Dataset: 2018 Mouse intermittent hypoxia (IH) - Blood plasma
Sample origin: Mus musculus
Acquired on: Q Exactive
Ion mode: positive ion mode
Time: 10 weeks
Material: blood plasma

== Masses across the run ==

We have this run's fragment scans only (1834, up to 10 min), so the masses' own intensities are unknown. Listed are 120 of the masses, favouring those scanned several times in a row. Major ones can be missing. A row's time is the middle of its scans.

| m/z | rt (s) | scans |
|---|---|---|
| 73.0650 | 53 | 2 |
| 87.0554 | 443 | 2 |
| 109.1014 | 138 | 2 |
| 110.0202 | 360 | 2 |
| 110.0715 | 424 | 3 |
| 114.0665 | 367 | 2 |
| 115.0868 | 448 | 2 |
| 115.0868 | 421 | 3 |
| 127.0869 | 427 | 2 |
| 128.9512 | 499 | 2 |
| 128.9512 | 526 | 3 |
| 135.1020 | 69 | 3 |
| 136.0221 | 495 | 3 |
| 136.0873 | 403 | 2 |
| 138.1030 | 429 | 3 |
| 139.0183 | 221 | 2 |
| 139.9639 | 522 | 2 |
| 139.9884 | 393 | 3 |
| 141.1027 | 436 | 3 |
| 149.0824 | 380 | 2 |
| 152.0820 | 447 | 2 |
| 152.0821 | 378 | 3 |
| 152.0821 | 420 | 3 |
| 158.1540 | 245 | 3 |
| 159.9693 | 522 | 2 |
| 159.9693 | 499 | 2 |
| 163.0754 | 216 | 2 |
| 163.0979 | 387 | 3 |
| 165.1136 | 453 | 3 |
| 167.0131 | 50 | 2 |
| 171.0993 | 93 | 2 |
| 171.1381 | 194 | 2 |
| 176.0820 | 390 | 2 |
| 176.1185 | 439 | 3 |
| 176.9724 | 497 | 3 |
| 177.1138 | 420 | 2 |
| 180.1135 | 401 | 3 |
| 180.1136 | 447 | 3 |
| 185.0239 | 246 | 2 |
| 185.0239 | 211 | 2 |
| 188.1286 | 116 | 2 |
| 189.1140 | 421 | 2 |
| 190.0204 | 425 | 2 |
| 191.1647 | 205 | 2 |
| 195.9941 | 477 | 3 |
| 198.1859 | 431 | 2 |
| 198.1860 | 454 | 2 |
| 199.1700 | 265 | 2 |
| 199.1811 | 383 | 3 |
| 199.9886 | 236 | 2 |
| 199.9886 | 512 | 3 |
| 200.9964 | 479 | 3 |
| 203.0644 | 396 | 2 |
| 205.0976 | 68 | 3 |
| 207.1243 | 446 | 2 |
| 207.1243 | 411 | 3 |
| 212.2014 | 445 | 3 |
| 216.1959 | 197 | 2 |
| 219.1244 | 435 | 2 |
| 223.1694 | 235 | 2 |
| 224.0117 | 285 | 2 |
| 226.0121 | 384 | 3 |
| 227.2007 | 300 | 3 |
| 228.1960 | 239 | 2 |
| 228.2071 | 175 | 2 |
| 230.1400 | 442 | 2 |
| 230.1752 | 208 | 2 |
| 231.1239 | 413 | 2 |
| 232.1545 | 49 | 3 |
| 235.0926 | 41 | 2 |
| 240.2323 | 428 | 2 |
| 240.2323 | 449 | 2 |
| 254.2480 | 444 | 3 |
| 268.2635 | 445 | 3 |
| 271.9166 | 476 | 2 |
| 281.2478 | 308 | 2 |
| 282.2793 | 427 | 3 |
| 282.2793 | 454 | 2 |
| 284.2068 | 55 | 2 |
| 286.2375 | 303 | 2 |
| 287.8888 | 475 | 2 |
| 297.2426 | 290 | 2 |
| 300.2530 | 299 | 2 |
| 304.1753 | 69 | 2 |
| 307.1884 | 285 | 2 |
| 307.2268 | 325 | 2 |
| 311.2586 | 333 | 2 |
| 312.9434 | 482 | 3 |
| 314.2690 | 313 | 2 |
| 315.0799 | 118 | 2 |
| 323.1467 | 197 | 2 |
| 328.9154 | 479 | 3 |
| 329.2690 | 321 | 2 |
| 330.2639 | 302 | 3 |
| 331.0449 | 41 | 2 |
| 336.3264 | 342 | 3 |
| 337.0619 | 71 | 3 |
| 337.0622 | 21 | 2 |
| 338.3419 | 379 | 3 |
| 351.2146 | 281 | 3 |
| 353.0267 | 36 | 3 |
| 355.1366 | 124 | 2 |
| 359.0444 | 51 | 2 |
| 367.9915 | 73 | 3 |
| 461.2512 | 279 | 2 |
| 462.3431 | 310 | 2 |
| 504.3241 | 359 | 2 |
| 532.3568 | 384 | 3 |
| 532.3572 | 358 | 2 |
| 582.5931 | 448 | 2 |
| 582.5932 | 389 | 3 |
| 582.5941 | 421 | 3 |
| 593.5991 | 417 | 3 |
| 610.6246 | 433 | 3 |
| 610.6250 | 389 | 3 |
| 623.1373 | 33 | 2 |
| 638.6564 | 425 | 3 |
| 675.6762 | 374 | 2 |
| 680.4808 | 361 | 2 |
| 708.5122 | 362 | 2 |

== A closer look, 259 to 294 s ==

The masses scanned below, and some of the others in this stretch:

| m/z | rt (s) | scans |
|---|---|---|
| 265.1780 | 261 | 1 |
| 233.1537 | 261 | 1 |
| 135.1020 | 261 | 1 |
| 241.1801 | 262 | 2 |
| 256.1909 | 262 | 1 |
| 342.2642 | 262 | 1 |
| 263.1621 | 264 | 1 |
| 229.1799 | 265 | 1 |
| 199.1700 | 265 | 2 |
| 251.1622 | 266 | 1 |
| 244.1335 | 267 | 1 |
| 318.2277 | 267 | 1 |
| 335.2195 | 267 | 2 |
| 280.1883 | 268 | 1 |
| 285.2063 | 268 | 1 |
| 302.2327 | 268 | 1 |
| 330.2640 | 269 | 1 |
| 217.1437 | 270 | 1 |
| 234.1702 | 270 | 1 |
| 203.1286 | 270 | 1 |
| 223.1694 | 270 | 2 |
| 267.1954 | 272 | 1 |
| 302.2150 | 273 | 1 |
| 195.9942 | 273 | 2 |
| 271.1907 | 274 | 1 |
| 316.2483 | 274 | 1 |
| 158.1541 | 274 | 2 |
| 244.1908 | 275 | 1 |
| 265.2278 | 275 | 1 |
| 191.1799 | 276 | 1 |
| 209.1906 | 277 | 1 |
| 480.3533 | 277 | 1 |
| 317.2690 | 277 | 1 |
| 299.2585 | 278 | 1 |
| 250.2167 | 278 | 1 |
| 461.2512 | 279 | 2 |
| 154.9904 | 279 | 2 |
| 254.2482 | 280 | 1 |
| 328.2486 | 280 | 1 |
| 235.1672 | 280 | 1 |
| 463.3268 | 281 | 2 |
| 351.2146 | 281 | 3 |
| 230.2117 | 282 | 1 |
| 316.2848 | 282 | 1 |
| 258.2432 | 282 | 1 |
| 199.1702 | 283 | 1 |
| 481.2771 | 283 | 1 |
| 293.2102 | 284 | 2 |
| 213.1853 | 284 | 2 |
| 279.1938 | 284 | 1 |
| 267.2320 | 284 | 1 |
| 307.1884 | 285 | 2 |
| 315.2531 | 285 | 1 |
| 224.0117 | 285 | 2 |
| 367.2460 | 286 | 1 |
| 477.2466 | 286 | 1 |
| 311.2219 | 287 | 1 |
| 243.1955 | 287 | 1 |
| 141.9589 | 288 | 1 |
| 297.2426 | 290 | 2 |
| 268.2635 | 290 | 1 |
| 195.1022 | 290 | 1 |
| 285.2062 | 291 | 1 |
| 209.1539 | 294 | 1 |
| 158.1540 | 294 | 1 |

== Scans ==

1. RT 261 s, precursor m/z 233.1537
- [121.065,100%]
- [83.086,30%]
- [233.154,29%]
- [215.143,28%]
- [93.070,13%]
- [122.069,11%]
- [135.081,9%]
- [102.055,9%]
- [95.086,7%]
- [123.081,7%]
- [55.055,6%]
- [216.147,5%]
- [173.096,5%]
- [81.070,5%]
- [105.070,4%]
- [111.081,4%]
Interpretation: Ion formula C15H21O2+; adduct and structure open.
Peak formulas, by exact mass: 233.154 = precursor | 215.143 = C15H19O+ loss of H2O | 173.096 = C12H13O+ loss of C3H8O | 135.081 = C9H11O+ loss of C6H10O | 123.081 = C8H11O+ loss of C7H10O | 121.065 = C8H9O+ loss of C7H12O | 111.081 = C7H11O+ loss of C8H10O | 105.070 = C8H9+ loss of C7H12O2 | 95.086 = C7H11+ loss of C8H10O2 | 93.070 = C7H9+ loss of C8H12O2 | 83.086 = C6H11+ loss of C9H10O2 | 81.070 = C6H9+ loss of C9H12O2 | 55.055 = C4H7+ loss of C11H14O2

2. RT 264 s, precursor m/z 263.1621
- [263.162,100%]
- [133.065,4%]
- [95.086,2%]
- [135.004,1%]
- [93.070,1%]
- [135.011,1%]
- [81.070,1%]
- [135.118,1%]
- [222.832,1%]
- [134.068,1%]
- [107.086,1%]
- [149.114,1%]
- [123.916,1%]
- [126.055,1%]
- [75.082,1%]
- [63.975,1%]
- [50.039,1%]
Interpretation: Ion formula C14H24NaO3+; adduct and structure open. This ion alone may not settle the call.
Peak formulas, by exact mass: 263.162 = precursor | 135.118 = C10H15+ loss of C4H9NaO3 | 133.065 = C9H9O+ | 107.086 = C8H11+ loss of C6H13NaO3 | 95.086 = C7H11+ loss of C7H13NaO3 | 93.070 = C7H9+ loss of C7H15NaO3 | 81.070 = C6H9+ loss of C8H15NaO3

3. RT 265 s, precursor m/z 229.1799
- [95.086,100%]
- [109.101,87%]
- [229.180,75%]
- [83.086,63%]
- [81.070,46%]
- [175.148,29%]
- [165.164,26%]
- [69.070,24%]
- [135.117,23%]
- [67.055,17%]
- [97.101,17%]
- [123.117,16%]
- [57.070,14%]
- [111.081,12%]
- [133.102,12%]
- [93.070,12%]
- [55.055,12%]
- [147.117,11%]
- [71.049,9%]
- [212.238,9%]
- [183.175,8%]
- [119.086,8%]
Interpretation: Level 3: related to the [M+H-H2O]+ ion of Dodecanedioic acid, O=C(O)CCCCCCCCCCC(=O)O, with +CH4 (+16.0313 Da). 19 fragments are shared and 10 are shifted. That gives C13H25O3+. The link is tentative.
Peak formulas, by exact mass: 229.180 = precursor | 183.175 = C12H23O+ loss of CH2O2 | 175.148 = C13H19+ loss of 3 H2O | 165.164 = C12H21+ loss of CH2O2 + H2O | 147.117 = C11H15+ | 135.117 = C10H15+ | 133.102 = C10H13+ | 123.117 = C9H15+ loss of C4H10O3 | 111.081 = C7H11O+ loss of C6H14O2 | 109.101 = C8H13+ loss of C5H12O3 | 97.101 = C7H13+ loss of C6H12O3 | 95.086 = C7H11+ loss of C6H14O3 | 93.070 = C7H9+ | 83.086 = C6H11+ loss of C7H14O3 | 81.070 = C6H9+ loss of C7H16O3 | 71.049 = C4H7O+ loss of C9H18O2 | 69.070 = C5H9+ loss of C8H16O3 | 67.055 = C5H7+ loss of C8H18O3 | 57.070 = C4H9+ loss of C9H16O3 | 55.055 = C4H7+ loss of C9H18O3

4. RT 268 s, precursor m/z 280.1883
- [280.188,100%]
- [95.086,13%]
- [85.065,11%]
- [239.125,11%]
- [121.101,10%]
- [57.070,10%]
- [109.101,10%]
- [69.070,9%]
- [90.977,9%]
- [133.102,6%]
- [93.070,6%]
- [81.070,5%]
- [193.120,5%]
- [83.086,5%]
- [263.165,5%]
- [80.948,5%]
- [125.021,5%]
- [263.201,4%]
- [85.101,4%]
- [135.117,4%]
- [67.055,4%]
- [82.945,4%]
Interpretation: Ion formula C14H27NNaO3+; adduct and structure open. This ion alone may not settle the call.
Peak formulas, by exact mass: 280.188 = precursor | 193.120 = C10H18NaO2+ loss of C4H9NO | 135.117 = C10H15+ | 133.102 = C10H13+ | 125.021 = C4H6NaO3+ loss of C10H21N | 121.101 = C9H13+ | 109.101 = C8H13+ loss of C6H14NNaO3 | 95.086 = C7H11+ loss of C7H16NNaO3 | 93.070 = C7H9+ | 85.101 = C6H13+ loss of C8H14NNaO3 | 85.065 = C5H9O+ loss of C9H18NNaO2 | 83.086 = C6H11+ loss of C8H16NNaO3 | 81.070 = C6H9+ loss of C8H18NNaO3 | 69.070 = C5H9+ | 67.055 = C5H7+ | 57.070 = C4H9+

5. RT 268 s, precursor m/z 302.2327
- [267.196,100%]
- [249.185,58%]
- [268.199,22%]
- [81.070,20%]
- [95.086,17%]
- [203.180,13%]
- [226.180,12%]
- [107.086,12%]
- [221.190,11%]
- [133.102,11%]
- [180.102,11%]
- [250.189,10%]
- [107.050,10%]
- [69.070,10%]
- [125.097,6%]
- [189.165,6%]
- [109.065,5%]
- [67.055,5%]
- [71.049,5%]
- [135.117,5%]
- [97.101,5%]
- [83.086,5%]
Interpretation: Likely formula C16H28O4 ([M+NH4]+, ion C16H32NO4+).
Peak formulas, by exact mass: 267.196 = C16H27O3+ loss of H2O + NH3 | 249.185 = C16H25O2+ loss of 2 H2O + NH3 | 226.180 = C13H24NO2+ loss of C3H8O2 | 221.190 = C15H25O+ | 203.180 = C15H23+ | 189.165 = C14H21+ | 135.117 = C10H15+ | 133.102 = C10H13+ | 125.097 = C8H13O+ loss of C8H19NO3 | 109.065 = C7H9O+ | 107.086 = C8H11+ | 107.050 = C7H7O+ | 97.101 = C7H13+ | 95.086 = C7H11+ | 83.086 = C6H11+ | 81.070 = C6H9+ | 71.049 = C4H7O+ | 69.070 = C5H9+ | 67.055 = C5H7+

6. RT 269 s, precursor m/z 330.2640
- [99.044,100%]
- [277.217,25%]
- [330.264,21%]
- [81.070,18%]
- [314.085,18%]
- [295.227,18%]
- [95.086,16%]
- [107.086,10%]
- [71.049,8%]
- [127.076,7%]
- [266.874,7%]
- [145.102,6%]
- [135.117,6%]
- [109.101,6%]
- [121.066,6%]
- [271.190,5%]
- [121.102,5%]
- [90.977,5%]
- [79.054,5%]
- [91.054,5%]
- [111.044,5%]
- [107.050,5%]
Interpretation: Ion formula C18H36NO4+; adduct and structure open.
Peak formulas, by exact mass: 330.264 = precursor | 295.227 = C18H31O3+ loss of H2O + NH3 | 277.217 = C18H29O2+ loss of 2 H2O + NH3 | 271.190 = C15H27O4+ loss of C3H9N | 145.102 = C11H13+ | 135.117 = C10H15+ | 127.076 = C7H11O2+ | 121.102 = C9H13+ | 121.066 = C8H9O+ | 111.044 = C6H7O2+ | 109.101 = C8H13+ | 107.086 = C8H11+ | 107.050 = C7H7O+ | 99.044 = C5H7O2+ | 95.086 = C7H11+ | 91.054 = C7H7+ | 81.070 = C6H9+ | 79.054 = C6H7+ | 71.049 = C4H7O+

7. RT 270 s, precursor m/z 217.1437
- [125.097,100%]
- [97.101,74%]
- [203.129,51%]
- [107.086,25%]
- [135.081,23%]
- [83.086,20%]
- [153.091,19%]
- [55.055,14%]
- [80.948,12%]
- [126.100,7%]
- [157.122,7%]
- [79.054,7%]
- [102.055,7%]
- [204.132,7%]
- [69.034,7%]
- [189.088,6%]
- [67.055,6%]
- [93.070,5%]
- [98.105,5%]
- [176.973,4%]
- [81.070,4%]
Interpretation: Tentatively Dimethyl azelate, COC(=O)CCCCCCCC(=O)OC (C11H20O4, [M+H]+).
Chance of each structure for C11H20O4 [M+H]+: Dimethyl azelate, COC(=O)CCCCCCCC(=O)OC: 0.70 | 10-Methoxy-10-oxodecanoic acid, COC(=O)CCCCCCCCC(=O)O: 0.04 | other: 0.26
Peak formulas, by exact mass: 203.129 = C10H19O4+ loss of CH2 | 157.122 = C9H17O2+ loss of C2H4O2 | 153.091 = C9H13O2+ | 135.081 = C9H11O+ | 125.097 = C8H13O+ loss of C3H8O3 | 107.086 = C8H11+ | 97.101 = C7H13+ loss of C4H8O4 | 93.070 = C7H9+ | 83.086 = C6H11+ loss of C5H10O4 | 81.070 = C6H9+ loss of C5H12O4 | 79.054 = C6H7+ | 69.034 = C4H5O+ loss of C7H16O3 | 67.055 = C5H7+ loss of C6H14O4 | 55.055 = C4H7+ loss of C7H14O4

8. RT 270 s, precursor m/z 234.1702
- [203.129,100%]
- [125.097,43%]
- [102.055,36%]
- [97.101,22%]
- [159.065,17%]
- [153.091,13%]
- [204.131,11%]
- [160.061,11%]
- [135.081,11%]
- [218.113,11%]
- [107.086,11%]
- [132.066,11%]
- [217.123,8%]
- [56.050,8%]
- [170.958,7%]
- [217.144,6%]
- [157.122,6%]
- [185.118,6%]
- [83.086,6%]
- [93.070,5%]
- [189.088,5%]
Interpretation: Comes out with scan 7, and the two masses fit one molecule, C11H20O4, as [M+H]+ there and [M+NH4]+ here. The ion is then C11H24NO4+.
Peak formulas, by exact mass: 217.144 = C11H21O4+ loss of NH3 | 203.129 = C10H19O4+ loss of CH5N | 185.118 = C10H17O3+ | 157.122 = C9H17O2+ loss of C2H7NO2 | 153.091 = C9H13O2+ | 135.081 = C9H11O+ | 125.097 = C8H13O+ | 107.086 = C8H11+ | 97.101 = C7H13+ loss of C4H11NO4 | 93.070 = C7H9+ | 83.086 = C6H11+ loss of C5H13NO4

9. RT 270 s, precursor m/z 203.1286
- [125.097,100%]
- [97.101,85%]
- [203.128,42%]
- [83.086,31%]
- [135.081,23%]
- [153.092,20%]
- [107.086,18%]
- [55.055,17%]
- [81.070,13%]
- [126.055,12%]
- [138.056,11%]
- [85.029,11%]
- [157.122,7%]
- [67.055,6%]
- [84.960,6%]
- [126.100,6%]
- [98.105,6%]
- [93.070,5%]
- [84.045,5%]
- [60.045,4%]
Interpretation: Ion formula C10H19O4+; adduct and structure open. May be an in-source fragment.
Peak formulas, by exact mass: 203.128 = precursor | 157.122 = C9H17O2+ loss of CH2O2 | 153.092 = C9H13O2+ | 135.081 = C9H11O+ | 125.097 = C8H13O+ loss of C2H6O3 | 107.086 = C8H11+ | 97.101 = C7H13+ loss of C3H6O4 | 93.070 = C7H9+ | 85.029 = C4H5O2+ loss of C6H14O2 | 83.086 = C6H11+ loss of C4H8O4 | 81.070 = C6H9+ loss of C4H10O4 | 67.055 = C5H7+ loss of C5H12O4 | 55.055 = C4H7+ loss of C6H12O4

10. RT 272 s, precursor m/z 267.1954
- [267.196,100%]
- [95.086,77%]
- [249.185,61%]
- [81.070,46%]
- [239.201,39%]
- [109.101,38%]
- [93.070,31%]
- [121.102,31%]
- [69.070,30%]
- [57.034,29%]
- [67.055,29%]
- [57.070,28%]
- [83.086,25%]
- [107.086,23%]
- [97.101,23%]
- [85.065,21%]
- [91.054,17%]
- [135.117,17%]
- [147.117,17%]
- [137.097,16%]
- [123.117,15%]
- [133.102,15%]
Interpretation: Comes out with scan 5, and together they fit one molecule, C16H28O4, as [M+NH4]+ there and [M+H-H2O]+ here. That would make the ion C16H27O3+.
Peak formulas, by exact mass: 267.196 = precursor | 249.185 = C16H25O2+ loss of H2O | 147.117 = C11H15+ loss of C5H12O3 | 137.097 = C9H13O+ loss of C7H14O2 | 135.117 = C10H15+ loss of C6H12O3 | 133.102 = C10H13+ loss of C6H14O3 | 123.117 = C9H15+ loss of C7H12O3 | 121.102 = C9H13+ loss of C7H14O3 | 109.101 = C8H13+ loss of C8H14O3 | 107.086 = C8H11+ loss of C8H16O3 | 97.101 = C7H13+ loss of C9H14O3 | 95.086 = C7H11+ loss of C9H16O3 | 93.070 = C7H9+ loss of C9H18O3 | 91.054 = C7H7+ loss of C9H20O3 | 85.065 = C5H9O+ loss of C11H18O2 | 83.086 = C6H11+ loss of C10H16O3 | 81.070 = C6H9+ loss of C10H18O3 | 69.070 = C5H9+ loss of C11H18O3 | 67.055 = C5H7+ | 57.070 = C4H9+ | 57.034 = C3H5O+

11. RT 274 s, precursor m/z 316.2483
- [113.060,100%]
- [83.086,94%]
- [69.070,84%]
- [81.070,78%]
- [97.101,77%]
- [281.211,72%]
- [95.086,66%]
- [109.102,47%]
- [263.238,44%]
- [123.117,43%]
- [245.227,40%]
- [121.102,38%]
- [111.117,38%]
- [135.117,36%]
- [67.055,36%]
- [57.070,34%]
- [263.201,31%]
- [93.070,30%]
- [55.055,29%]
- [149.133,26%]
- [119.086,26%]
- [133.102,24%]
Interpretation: Ion formula C17H34NO4+; adduct and structure open.
Peak formulas, by exact mass: 281.211 = C17H29O3+ loss of H2O + NH3 | 263.201 = C17H27O2+ loss of 2 H2O + NH3 | 149.133 = C11H17+ | 135.117 = C10H15+ | 133.102 = C10H13+ | 123.117 = C9H15+ loss of C8H19NO4 | 121.102 = C9H13+ | 119.086 = C9H11+ | 113.060 = C6H9O2+ | 111.117 = C8H15+ | 109.102 = C8H13+ | 97.101 = C7H13+ | 95.086 = C7H11+ | 93.070 = C7H9+ | 83.086 = C6H11+ | 81.070 = C6H9+ | 69.070 = C5H9+ | 67.055 = C5H7+ | 57.070 = C4H9+ | 55.055 = C4H7+

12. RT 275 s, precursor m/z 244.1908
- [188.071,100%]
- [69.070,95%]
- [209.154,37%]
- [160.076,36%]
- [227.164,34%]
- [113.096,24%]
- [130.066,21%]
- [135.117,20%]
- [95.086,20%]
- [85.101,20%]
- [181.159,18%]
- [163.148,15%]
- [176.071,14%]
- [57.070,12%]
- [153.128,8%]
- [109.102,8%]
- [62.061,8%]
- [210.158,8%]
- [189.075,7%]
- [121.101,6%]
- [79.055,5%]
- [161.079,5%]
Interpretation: Likely formula C13H22O3 ([M+NH4]+, ion C13H26NO3+).
Peak formulas, by exact mass: 227.164 = C13H23O3+ loss of NH3 | 209.154 = C13H21O2+ loss of H2O + NH3 | 181.159 = C12H21O+ loss of CH5NO2 | 163.148 = C12H19+ | 153.128 = C10H17O+ loss of C3H9NO2 | 135.117 = C10H15+ | 121.101 = C9H13+ | 113.096 = C7H13O+ loss of C6H13NO2 | 109.102 = C8H13+ loss of C5H13NO3 | 95.086 = C7H11+ loss of C6H15NO3 | 85.101 = C6H13+ loss of C7H13NO3 | 79.055 = C6H7+ | 69.070 = C5H9+ loss of C8H17NO3 | 57.070 = C4H9+ loss of C9H17NO3

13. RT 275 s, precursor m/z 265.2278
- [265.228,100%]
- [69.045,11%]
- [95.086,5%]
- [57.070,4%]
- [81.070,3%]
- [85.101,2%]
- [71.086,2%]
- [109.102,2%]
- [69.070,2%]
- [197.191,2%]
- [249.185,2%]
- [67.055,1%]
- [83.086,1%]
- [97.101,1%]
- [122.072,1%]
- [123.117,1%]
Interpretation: Likely formula C16H28N2O ([M+H]+, ion C16H29N2O+).
Chance of each structure for C16H28N2O [M+H]+: CCCCCCCCCCC(=O)CCn1ccnc1 (in silico): 0.09 | 1-imidazol-1-yltridecan-1-one, CCCCCCCCCCCCC(=O)n1ccnc1: 0.09 | other: 0.82
Peak formulas, by exact mass: 265.228 = precursor | 197.191 = C13H25O+ loss of C3H4N2 | 123.117 = C9H15+ loss of C7H14N2O | 109.102 = C8H13+ loss of C8H16N2O | 97.101 = C7H13+ loss of C9H16N2O | 95.086 = C7H11+ loss of C9H18N2O | 85.101 = C6H13+ loss of C10H16N2O | 83.086 = C6H11+ loss of C10H18N2O | 81.070 = C6H9+ loss of C10H20N2O | 71.086 = C5H11+ loss of C11H18N2O | 69.070 = C5H9+ loss of C11H20N2O | 69.045 = C3H5N2+ loss of C13H24O | 67.055 = C5H7+ loss of C11H22N2O | 57.070 = C4H9+

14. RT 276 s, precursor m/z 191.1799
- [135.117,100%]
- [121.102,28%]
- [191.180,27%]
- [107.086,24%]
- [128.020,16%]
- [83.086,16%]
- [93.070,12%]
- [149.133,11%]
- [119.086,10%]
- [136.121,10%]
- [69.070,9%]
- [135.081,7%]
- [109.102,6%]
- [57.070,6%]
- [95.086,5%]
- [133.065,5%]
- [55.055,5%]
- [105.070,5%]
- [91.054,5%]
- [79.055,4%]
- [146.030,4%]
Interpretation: Ion formula C14H23+; adduct and structure open.
Peak formulas, by exact mass: 191.180 = precursor | 149.133 = C11H17+ loss of C3H6 | 135.117 = C10H15+ loss of C4H8 | 121.102 = C9H13+ loss of C5H10 | 119.086 = C9H11+ loss of C5H12 | 109.102 = C8H13+ loss of C6H10 | 107.086 = C8H11+ loss of C6H12 | 105.070 = C8H9+ loss of C6H14 | 95.086 = C7H11+ loss of C7H12 | 93.070 = C7H9+ loss of C7H14 | 91.054 = C7H7+ loss of C7H16 | 83.086 = C6H11+ loss of C8H12 | 79.055 = C6H7+ loss of C8H16 | 69.070 = C5H9+ loss of C9H14 | 57.070 = C4H9+ loss of C10H14 | 55.055 = C4H7+ loss of C10H16

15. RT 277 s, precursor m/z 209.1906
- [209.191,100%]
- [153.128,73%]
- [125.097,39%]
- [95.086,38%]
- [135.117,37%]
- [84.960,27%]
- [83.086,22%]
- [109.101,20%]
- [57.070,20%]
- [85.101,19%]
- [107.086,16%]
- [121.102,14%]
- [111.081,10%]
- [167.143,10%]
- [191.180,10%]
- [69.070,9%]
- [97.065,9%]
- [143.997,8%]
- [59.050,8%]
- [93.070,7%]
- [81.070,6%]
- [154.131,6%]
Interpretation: Ion formula C14H25O+; adduct and structure open.
Peak formulas, by exact mass: 209.191 = precursor | 191.180 = C14H23+ loss of H2O | 167.143 = C11H19O+ loss of C3H6 | 153.128 = C10H17O+ loss of C4H8 | 135.117 = C10H15+ loss of C4H10O | 125.097 = C8H13O+ loss of C6H12 | 121.102 = C9H13+ loss of C5H12O | 111.081 = C7H11O+ loss of C7H14 | 109.101 = C8H13+ loss of C6H12O | 107.086 = C8H11+ loss of C6H14O | 97.065 = C6H9O+ loss of C8H16 | 95.086 = C7H11+ loss of C7H14O | 93.070 = C7H9+ loss of C7H16O | 85.101 = C6H13+ loss of C8H12O | 83.086 = C6H11+ loss of C8H14O | 81.070 = C6H9+ loss of C8H16O | 69.070 = C5H9+ loss of C9H16O | 59.050 = C3H7O+ loss of C11H18 | 57.070 = C4H9+ loss of C10H16O

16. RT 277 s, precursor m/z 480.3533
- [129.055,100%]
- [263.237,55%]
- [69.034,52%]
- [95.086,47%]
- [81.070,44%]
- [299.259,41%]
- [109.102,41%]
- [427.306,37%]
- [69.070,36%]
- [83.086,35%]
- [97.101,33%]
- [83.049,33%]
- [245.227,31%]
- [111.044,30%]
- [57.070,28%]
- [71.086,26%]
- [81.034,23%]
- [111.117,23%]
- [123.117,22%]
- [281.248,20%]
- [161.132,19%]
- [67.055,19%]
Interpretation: Likely formula C24H46O8 ([M+NH4]+, ion C24H50NO8+).
Peak formulas, by exact mass: 427.306 = C24H43O6+ loss of 2 H2O + NH3 | 299.259 = C18H35O3+ loss of C6H15NO5 | 263.237 = C18H31O+ | 245.227 = C18H29+ | 161.132 = C12H17+ | 129.055 = C6H9O3+ | 123.117 = C9H15+ | 111.117 = C8H15+ | 111.044 = C6H7O2+ | 109.102 = C8H13+ | 97.101 = C7H13+ | 95.086 = C7H11+ | 83.086 = C6H11+ | 83.049 = C5H7O+ | 81.070 = C6H9+ | 81.034 = C5H5O+ | 71.086 = C5H11+ | 69.070 = C5H9+ | 69.034 = C4H5O+ | 67.055 = C5H7+ | 57.070 = C4H9+

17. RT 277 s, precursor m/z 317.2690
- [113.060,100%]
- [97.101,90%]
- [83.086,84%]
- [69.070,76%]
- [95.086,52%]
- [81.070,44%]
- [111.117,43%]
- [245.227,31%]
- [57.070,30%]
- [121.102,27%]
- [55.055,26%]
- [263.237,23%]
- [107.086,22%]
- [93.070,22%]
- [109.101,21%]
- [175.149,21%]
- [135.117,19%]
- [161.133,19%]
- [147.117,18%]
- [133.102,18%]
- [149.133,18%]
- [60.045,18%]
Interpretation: Likely formula C18H36O4 ([M+H]+, ion C18H37O4+).
Peak formulas, by exact mass: 263.237 = C18H31O+ loss of 3 H2O | 245.227 = C18H29+ | 161.133 = C12H17+ | 149.133 = C11H17+ | 147.117 = C11H15+ | 135.117 = C10H15+ | 133.102 = C10H13+ | 121.102 = C9H13+ | 113.060 = C6H9O2+ | 111.117 = C8H15+ | 109.101 = C8H13+ | 107.086 = C8H11+ | 97.101 = C7H13+ | 95.086 = C7H11+ | 93.070 = C7H9+ | 83.086 = C6H11+ | 81.070 = C6H9+ | 69.070 = C5H9+ | 57.070 = C4H9+ | 55.055 = C4H7+

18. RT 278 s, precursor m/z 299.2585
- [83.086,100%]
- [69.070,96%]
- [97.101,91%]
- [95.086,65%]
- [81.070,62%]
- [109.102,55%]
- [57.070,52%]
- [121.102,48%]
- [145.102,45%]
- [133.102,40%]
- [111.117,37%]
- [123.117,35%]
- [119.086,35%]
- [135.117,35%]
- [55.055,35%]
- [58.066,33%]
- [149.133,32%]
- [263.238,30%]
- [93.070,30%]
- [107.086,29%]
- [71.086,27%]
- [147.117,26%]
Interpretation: Comes out with scan 17, and the two masses fit one molecule, C18H36O4, as [M+H]+ there and [M+H-H2O]+ here. So this ion is probably C18H35O3+.
Peak formulas, by exact mass: 263.238 = C18H31O+ loss of 2 H2O | 149.133 = C11H17+ | 147.117 = C11H15+ | 145.102 = C11H13+ | 135.117 = C10H15+ | 133.102 = C10H13+ | 123.117 = C9H15+ loss of C9H20O3 | 121.102 = C9H13+ | 119.086 = C9H11+ | 111.117 = C8H15+ loss of C10H20O3 | 109.102 = C8H13+ loss of C10H22O3 | 107.086 = C8H11+ | 97.101 = C7H13+ | 95.086 = C7H11+ | 93.070 = C7H9+ | 83.086 = C6H11+ | 81.070 = C6H9+ | 71.086 = C5H11+ | 69.070 = C5H9+ | 57.070 = C4H9+ | 55.055 = C4H7+

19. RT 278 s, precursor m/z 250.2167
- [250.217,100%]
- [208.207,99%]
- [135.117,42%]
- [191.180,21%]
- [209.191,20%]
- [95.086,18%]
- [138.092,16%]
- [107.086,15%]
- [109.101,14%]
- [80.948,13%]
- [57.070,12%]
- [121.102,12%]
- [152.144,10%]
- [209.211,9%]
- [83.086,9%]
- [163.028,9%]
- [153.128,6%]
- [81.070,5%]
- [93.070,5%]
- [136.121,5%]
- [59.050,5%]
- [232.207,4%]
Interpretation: Ion formula C16H28NO+; adduct and structure open.
Peak formulas, by exact mass: 250.217 = precursor | 232.207 = C16H26N+ loss of H2O | 209.191 = C14H25O+ loss of C2H3N | 208.207 = C14H26N+ loss of C2H2O | 191.180 = C14H23+ loss of C2H5NO | 153.128 = C10H17O+ loss of C6H11N | 152.144 = C10H18N+ loss of C6H10O | 138.092 = C8H12NO+ loss of C8H16 | 135.117 = C10H15+ loss of C6H13NO | 121.102 = C9H13+ loss of C7H15NO | 109.101 = C8H13+ loss of C8H15NO | 107.086 = C8H11+ loss of C8H17NO | 95.086 = C7H11+ loss of C9H17NO | 93.070 = C7H9+ loss of C9H19NO | 83.086 = C6H11+ loss of C10H17NO | 81.070 = C6H9+ loss of C10H19NO | 59.050 = C3H7O+ loss of C13H21N | 57.070 = C4H9+ loss of C12H19NO

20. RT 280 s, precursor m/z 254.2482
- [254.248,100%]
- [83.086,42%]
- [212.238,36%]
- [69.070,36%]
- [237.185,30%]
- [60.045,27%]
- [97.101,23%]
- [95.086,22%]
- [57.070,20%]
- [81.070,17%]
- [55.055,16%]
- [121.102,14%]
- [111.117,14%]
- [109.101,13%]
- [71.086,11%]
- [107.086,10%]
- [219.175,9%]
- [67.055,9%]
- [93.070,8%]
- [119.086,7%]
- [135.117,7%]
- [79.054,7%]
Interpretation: Ion formula C16H32NO+; adduct and structure open.
Chance of each structure for C16H31NO [M+H]+: N-[(E)-tetradec-2-enyl]acetamide, CCCCCCCCCCCC=CCNC(C)=O: 0.22 | other: 0.78
Peak formulas, by exact mass: 254.248 = precursor | 212.238 = C14H30N+ loss of C2H2O | 135.117 = C10H15+ | 121.102 = C9H13+ | 119.086 = C9H11+ | 111.117 = C8H15+ loss of C8H17NO | 109.101 = C8H13+ loss of C8H19NO | 107.086 = C8H11+ | 97.101 = C7H13+ loss of C9H19NO | 95.086 = C7H11+ loss of C9H21NO | 93.070 = C7H9+ | 83.086 = C6H11+ loss of C10H21NO | 81.070 = C6H9+ loss of C10H23NO | 79.054 = C6H7+ | 71.086 = C5H11+ loss of C11H21NO | 69.070 = C5H9+ loss of C11H23NO | 67.055 = C5H7+ loss of C11H25NO | 60.045 = C2H6NO+ loss of C14H26 | 57.070 = C4H9+ loss of C12H23NO | 55.055 = C4H7+ loss of C12H25NO

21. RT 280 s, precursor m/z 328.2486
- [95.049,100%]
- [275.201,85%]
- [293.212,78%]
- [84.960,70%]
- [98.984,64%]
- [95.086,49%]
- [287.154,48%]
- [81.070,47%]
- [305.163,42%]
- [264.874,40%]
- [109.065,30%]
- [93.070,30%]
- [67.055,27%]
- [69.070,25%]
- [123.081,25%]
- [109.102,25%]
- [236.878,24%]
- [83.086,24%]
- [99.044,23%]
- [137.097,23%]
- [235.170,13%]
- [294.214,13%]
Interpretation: Likely formula C18H30O4 ([M+NH4]+, ion C18H34NO4+).
Peak formulas, by exact mass: 293.212 = C18H29O3+ loss of H2O + NH3 | 275.201 = C18H27O2+ loss of 2 H2O + NH3 | 235.170 = C15H23O2+ | 137.097 = C9H13O+ loss of C9H21NO3 | 123.081 = C8H11O+ | 109.102 = C8H13+ | 109.065 = C7H9O+ | 99.044 = C5H7O2+ | 95.086 = C7H11+ | 95.049 = C6H7O+ | 93.070 = C7H9+ | 83.086 = C6H11+ | 81.070 = C6H9+ | 69.070 = C5H9+ | 67.055 = C5H7+

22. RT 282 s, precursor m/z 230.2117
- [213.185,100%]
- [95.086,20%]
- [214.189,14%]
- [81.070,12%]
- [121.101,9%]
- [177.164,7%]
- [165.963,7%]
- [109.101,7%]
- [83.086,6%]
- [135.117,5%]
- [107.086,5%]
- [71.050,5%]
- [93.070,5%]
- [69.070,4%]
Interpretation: Likely formula C13H24O2 ([M+NH4]+, ion C13H28NO2+). Class: Organooxygen compounds.
Chance of each structure for C13H24O2 [M+NH4]+: 11-methyldodecane-2,10-dione, CC(=O)CCCCCCCC(=O)C(C)C: 0.08 | tridecane-2,12-dione, CC(=O)CCCCCCCCCC(C)=O: 0.05 | other: 0.87
Peak formulas, by exact mass: 213.185 = C13H25O2+ loss of NH3 | 177.164 = C13H21+ loss of 2 H2O + NH3 | 135.117 = C10H15+ | 121.101 = C9H13+ | 109.101 = C8H13+ | 107.086 = C8H11+ | 95.086 = C7H11+ | 93.070 = C7H9+ | 83.086 = C6H11+ loss of C7H17NO2 | 81.070 = C6H9+ | 71.050 = C4H7O+ loss of C9H21NO | 69.070 = C5H9+ loss of C8H19NO2

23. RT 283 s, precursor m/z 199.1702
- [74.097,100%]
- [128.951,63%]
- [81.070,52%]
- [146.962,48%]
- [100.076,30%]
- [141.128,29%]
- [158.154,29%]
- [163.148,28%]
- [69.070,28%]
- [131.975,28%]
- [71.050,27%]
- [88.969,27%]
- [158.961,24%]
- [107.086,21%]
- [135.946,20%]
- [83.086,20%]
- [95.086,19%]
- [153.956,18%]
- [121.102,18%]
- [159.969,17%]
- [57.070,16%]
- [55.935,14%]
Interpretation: Ion formula C12H23O2+; adduct and structure open. Much of the strong signal is not assigned to this ion.

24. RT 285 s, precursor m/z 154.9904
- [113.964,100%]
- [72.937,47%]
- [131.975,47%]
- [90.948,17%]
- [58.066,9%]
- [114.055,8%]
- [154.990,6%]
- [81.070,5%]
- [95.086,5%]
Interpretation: Reads as inorganic or metal-containing ion.

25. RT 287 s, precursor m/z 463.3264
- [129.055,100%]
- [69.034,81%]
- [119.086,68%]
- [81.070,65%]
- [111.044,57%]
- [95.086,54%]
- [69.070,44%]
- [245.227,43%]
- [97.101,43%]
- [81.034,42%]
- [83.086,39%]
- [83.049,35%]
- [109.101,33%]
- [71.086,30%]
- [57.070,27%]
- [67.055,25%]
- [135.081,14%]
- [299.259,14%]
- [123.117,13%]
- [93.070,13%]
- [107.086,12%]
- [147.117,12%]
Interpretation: Comes out with scan 16, and the two masses fit one molecule, C24H46O8, as [M+NH4]+ there and [M+H]+ here. That would make the ion C24H47O8+.
Chance of each structure for C24H46O8 [M+H]+: CCCCCCCCC1OC1CCCCCCCC(=O)OCC(O)C(O)C(O)C(O)CO: 0.09 | CCCCCCCCC(O)C(O)CCCCCCCC(=O)OCC(O)C1OCC(O)C1O (in silico): 0.07 | other: 0.84
Peak formulas, by exact mass: 299.259 = C18H35O3+ loss of C6H12O5 | 245.227 = C18H29+ | 147.117 = C11H15+ | 135.081 = C9H11O+ | 129.055 = C6H9O3+ | 123.117 = C9H15+ | 119.086 = C9H11+ | 111.044 = C6H7O2+ | 109.101 = C8H13+ | 107.086 = C8H11+ | 97.101 = C7H13+ | 95.086 = C7H11+ | 93.070 = C7H9+ | 83.086 = C6H11+ | 83.049 = C5H7O+ | 81.070 = C6H9+ | 81.034 = C5H5O+ | 71.086 = C5H11+ | 69.070 = C5H9+ | 69.034 = C4H5O+ | 67.055 = C5H7+ | 57.070 = C4H9+

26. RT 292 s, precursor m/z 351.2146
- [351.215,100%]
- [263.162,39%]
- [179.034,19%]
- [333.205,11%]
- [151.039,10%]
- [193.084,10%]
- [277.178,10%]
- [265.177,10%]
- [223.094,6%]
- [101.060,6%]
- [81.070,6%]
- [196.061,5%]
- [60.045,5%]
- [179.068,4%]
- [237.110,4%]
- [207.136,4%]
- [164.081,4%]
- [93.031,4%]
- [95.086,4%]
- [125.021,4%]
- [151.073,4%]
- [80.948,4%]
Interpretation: Ion formula probably C18H32NaO5+.
Chance of each structure for C18H32O5 [M+Na]+: CCC(=O)C1OC(C)(CC(CC)C(O)CC(=O)OC)CC1CC: 0.08 | CCCCCC1CCCCCC(O)CC(O)C(O)C=CC(=O)O1: 0.05 | CCCC(=O)OC(CCC1C(C)CC(O)CC1(C)C)C(=O)OC (in silico): 0.04 | other: 0.83
Peak formulas, by exact mass: 351.215 = precursor | 333.205 = C18H30NaO4+ loss of H2O | 277.178 = C15H26NaO3+ loss of C3H6O2 | 265.177 = C14H26NaO3+ loss of C4H6O2 | 263.162 = C14H24NaO3+ loss of C4H8O2 | 237.110 = C11H18NaO4+ loss of C7H14O | 223.094 = C10H16NaO4+ loss of C8H16O | 207.136 = C11H20NaO2+ loss of C7H12O3 | 193.084 = C9H14NaO3+ loss of C9H18O2 | 179.068 = C8H12NaO3+ loss of C10H20O2 | 151.073 = C7H12NaO2+ | 151.039 = C8H7O3+ | 125.021 = C4H6NaO3+ | 101.060 = C5H9O2+ | 95.086 = C7H11+ | 93.031 = C4H6NaO+ | 81.070 = C6H9+

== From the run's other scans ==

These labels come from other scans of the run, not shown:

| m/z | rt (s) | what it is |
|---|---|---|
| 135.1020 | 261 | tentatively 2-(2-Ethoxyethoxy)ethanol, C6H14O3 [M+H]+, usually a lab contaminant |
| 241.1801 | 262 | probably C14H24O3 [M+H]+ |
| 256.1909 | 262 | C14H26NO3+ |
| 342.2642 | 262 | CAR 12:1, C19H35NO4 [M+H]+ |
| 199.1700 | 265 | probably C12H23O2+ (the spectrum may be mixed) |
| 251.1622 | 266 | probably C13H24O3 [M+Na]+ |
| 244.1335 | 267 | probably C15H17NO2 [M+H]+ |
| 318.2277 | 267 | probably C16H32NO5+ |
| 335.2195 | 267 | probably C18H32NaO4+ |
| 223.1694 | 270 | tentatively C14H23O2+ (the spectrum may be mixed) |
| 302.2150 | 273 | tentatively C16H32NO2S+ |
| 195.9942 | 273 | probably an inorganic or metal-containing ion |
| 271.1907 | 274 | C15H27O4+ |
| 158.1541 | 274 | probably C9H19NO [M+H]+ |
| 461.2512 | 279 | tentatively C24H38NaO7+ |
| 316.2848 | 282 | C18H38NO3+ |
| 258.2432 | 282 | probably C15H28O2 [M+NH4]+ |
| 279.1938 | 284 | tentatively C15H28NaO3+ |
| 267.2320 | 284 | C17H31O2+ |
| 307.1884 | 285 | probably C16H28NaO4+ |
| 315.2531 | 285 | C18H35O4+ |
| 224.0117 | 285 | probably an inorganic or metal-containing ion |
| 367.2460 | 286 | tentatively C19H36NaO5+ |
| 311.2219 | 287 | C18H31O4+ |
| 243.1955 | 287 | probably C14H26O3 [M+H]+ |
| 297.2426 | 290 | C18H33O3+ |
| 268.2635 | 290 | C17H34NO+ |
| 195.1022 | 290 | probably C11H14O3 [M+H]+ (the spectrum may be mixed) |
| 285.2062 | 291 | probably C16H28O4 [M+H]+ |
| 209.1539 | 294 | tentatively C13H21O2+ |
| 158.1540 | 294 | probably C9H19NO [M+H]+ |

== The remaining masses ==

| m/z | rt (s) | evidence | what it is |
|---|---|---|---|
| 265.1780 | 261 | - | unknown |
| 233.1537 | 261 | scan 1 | C15H21O2+ |
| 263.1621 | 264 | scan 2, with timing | probably [M+Na]+ of the molecule that gives 241.1801 (C14H24O3) |
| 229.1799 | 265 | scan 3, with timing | probably [M+H]+ of the molecule that gives 251.1622 (C13H24O3) |
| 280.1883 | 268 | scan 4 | probably C14H27NNaO3+ |
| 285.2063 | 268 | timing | probably [M+H]+ of the molecule that gives 302.2327 (C16H28O4) |
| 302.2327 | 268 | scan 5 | probably C16H28O4 [M+NH4]+ |
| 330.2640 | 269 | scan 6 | C18H36NO4+ |
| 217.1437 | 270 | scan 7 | tentatively Dimethyl azelate, C11H20O4 [M+H]+ |
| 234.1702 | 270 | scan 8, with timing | probably [M+NH4]+ of the molecule that gives 217.1437 (tentatively Dimethyl azelate) |
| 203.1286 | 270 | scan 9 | C10H19O4+ |
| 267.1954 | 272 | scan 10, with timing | probably [M+H-H2O]+ of the molecule that gives 302.2327 (C16H28O4) |
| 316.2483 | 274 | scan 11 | C17H34NO4+ |
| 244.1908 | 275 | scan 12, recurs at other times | probably C13H22O3 [M+NH4]+ (perhaps background, or a peak's tail) |
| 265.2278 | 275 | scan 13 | probably C16H28N2O [M+H]+ |
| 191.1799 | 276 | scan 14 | C14H23+ |
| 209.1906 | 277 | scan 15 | C14H25O+ |
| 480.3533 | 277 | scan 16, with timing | probably [M+NH4]+ of the molecule that gives 463.3268 (C24H46O8) |
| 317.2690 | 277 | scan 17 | probably C18H36O4 [M+H]+ |
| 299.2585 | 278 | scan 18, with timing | probably [M+H-H2O]+ of the molecule that gives 317.2690 (C18H36O4) |
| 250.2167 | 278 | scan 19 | C16H28NO+ |
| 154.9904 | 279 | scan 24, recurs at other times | probably an inorganic or metal-containing ion (perhaps background, or a peak's tail) |
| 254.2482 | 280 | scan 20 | C16H32NO+ |
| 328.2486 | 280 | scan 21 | probably C18H30O4 [M+NH4]+ |
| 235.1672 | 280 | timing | probably [M+Na]+ of the molecule that gives 230.2117 (C13H24O2) |
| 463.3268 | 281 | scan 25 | probably C24H46O8 [M+H]+ |
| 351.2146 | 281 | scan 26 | tentatively C18H32NaO5+ |
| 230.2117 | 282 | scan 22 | probably C13H24O2 [M+NH4]+ |
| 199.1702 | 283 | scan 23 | probably C12H23O2+ (the spectrum may be mixed) |
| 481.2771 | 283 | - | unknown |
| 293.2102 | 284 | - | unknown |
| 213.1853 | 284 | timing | probably [M+H]+ of the molecule that gives 230.2117 (C13H24O2) |
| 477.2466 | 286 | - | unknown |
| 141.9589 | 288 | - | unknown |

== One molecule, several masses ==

- At 262 s, 2 masses probably come from one molecule, C14H24O3: 241.1801 [M+H]+ and 263.1621 [M+Na]+.
- At 266 s, 2 masses probably come from one molecule, C13H24O3: 251.1622 [M+Na]+ and 229.1799 [M+H]+.
- At 268 s, 3 masses probably come from one molecule, C16H28O4: 302.2327 [M+NH4]+, 285.2063 [M+H]+ and 267.1954 [M+H-H2O]+.
- At 270 s, 2 masses probably come from one molecule, tentatively Dimethyl azelate (C11H20O4): 217.1437 [M+H]+ and 234.1702 [M+NH4]+.
- At 277 s, 2 masses probably come from one molecule, C18H36O4: 317.2690 [M+H]+ and 299.2585 [M+H-H2O]+.
- At 281 s, 2 masses probably come from one molecule, C24H46O8: 463.3268 [M+H]+ and 480.3533 [M+NH4]+.
- At 282 s, 3 masses probably come from one molecule, C13H24O2: 230.2117 [M+NH4]+, 213.1853 [M+H]+ and 235.1672 [M+Na]+.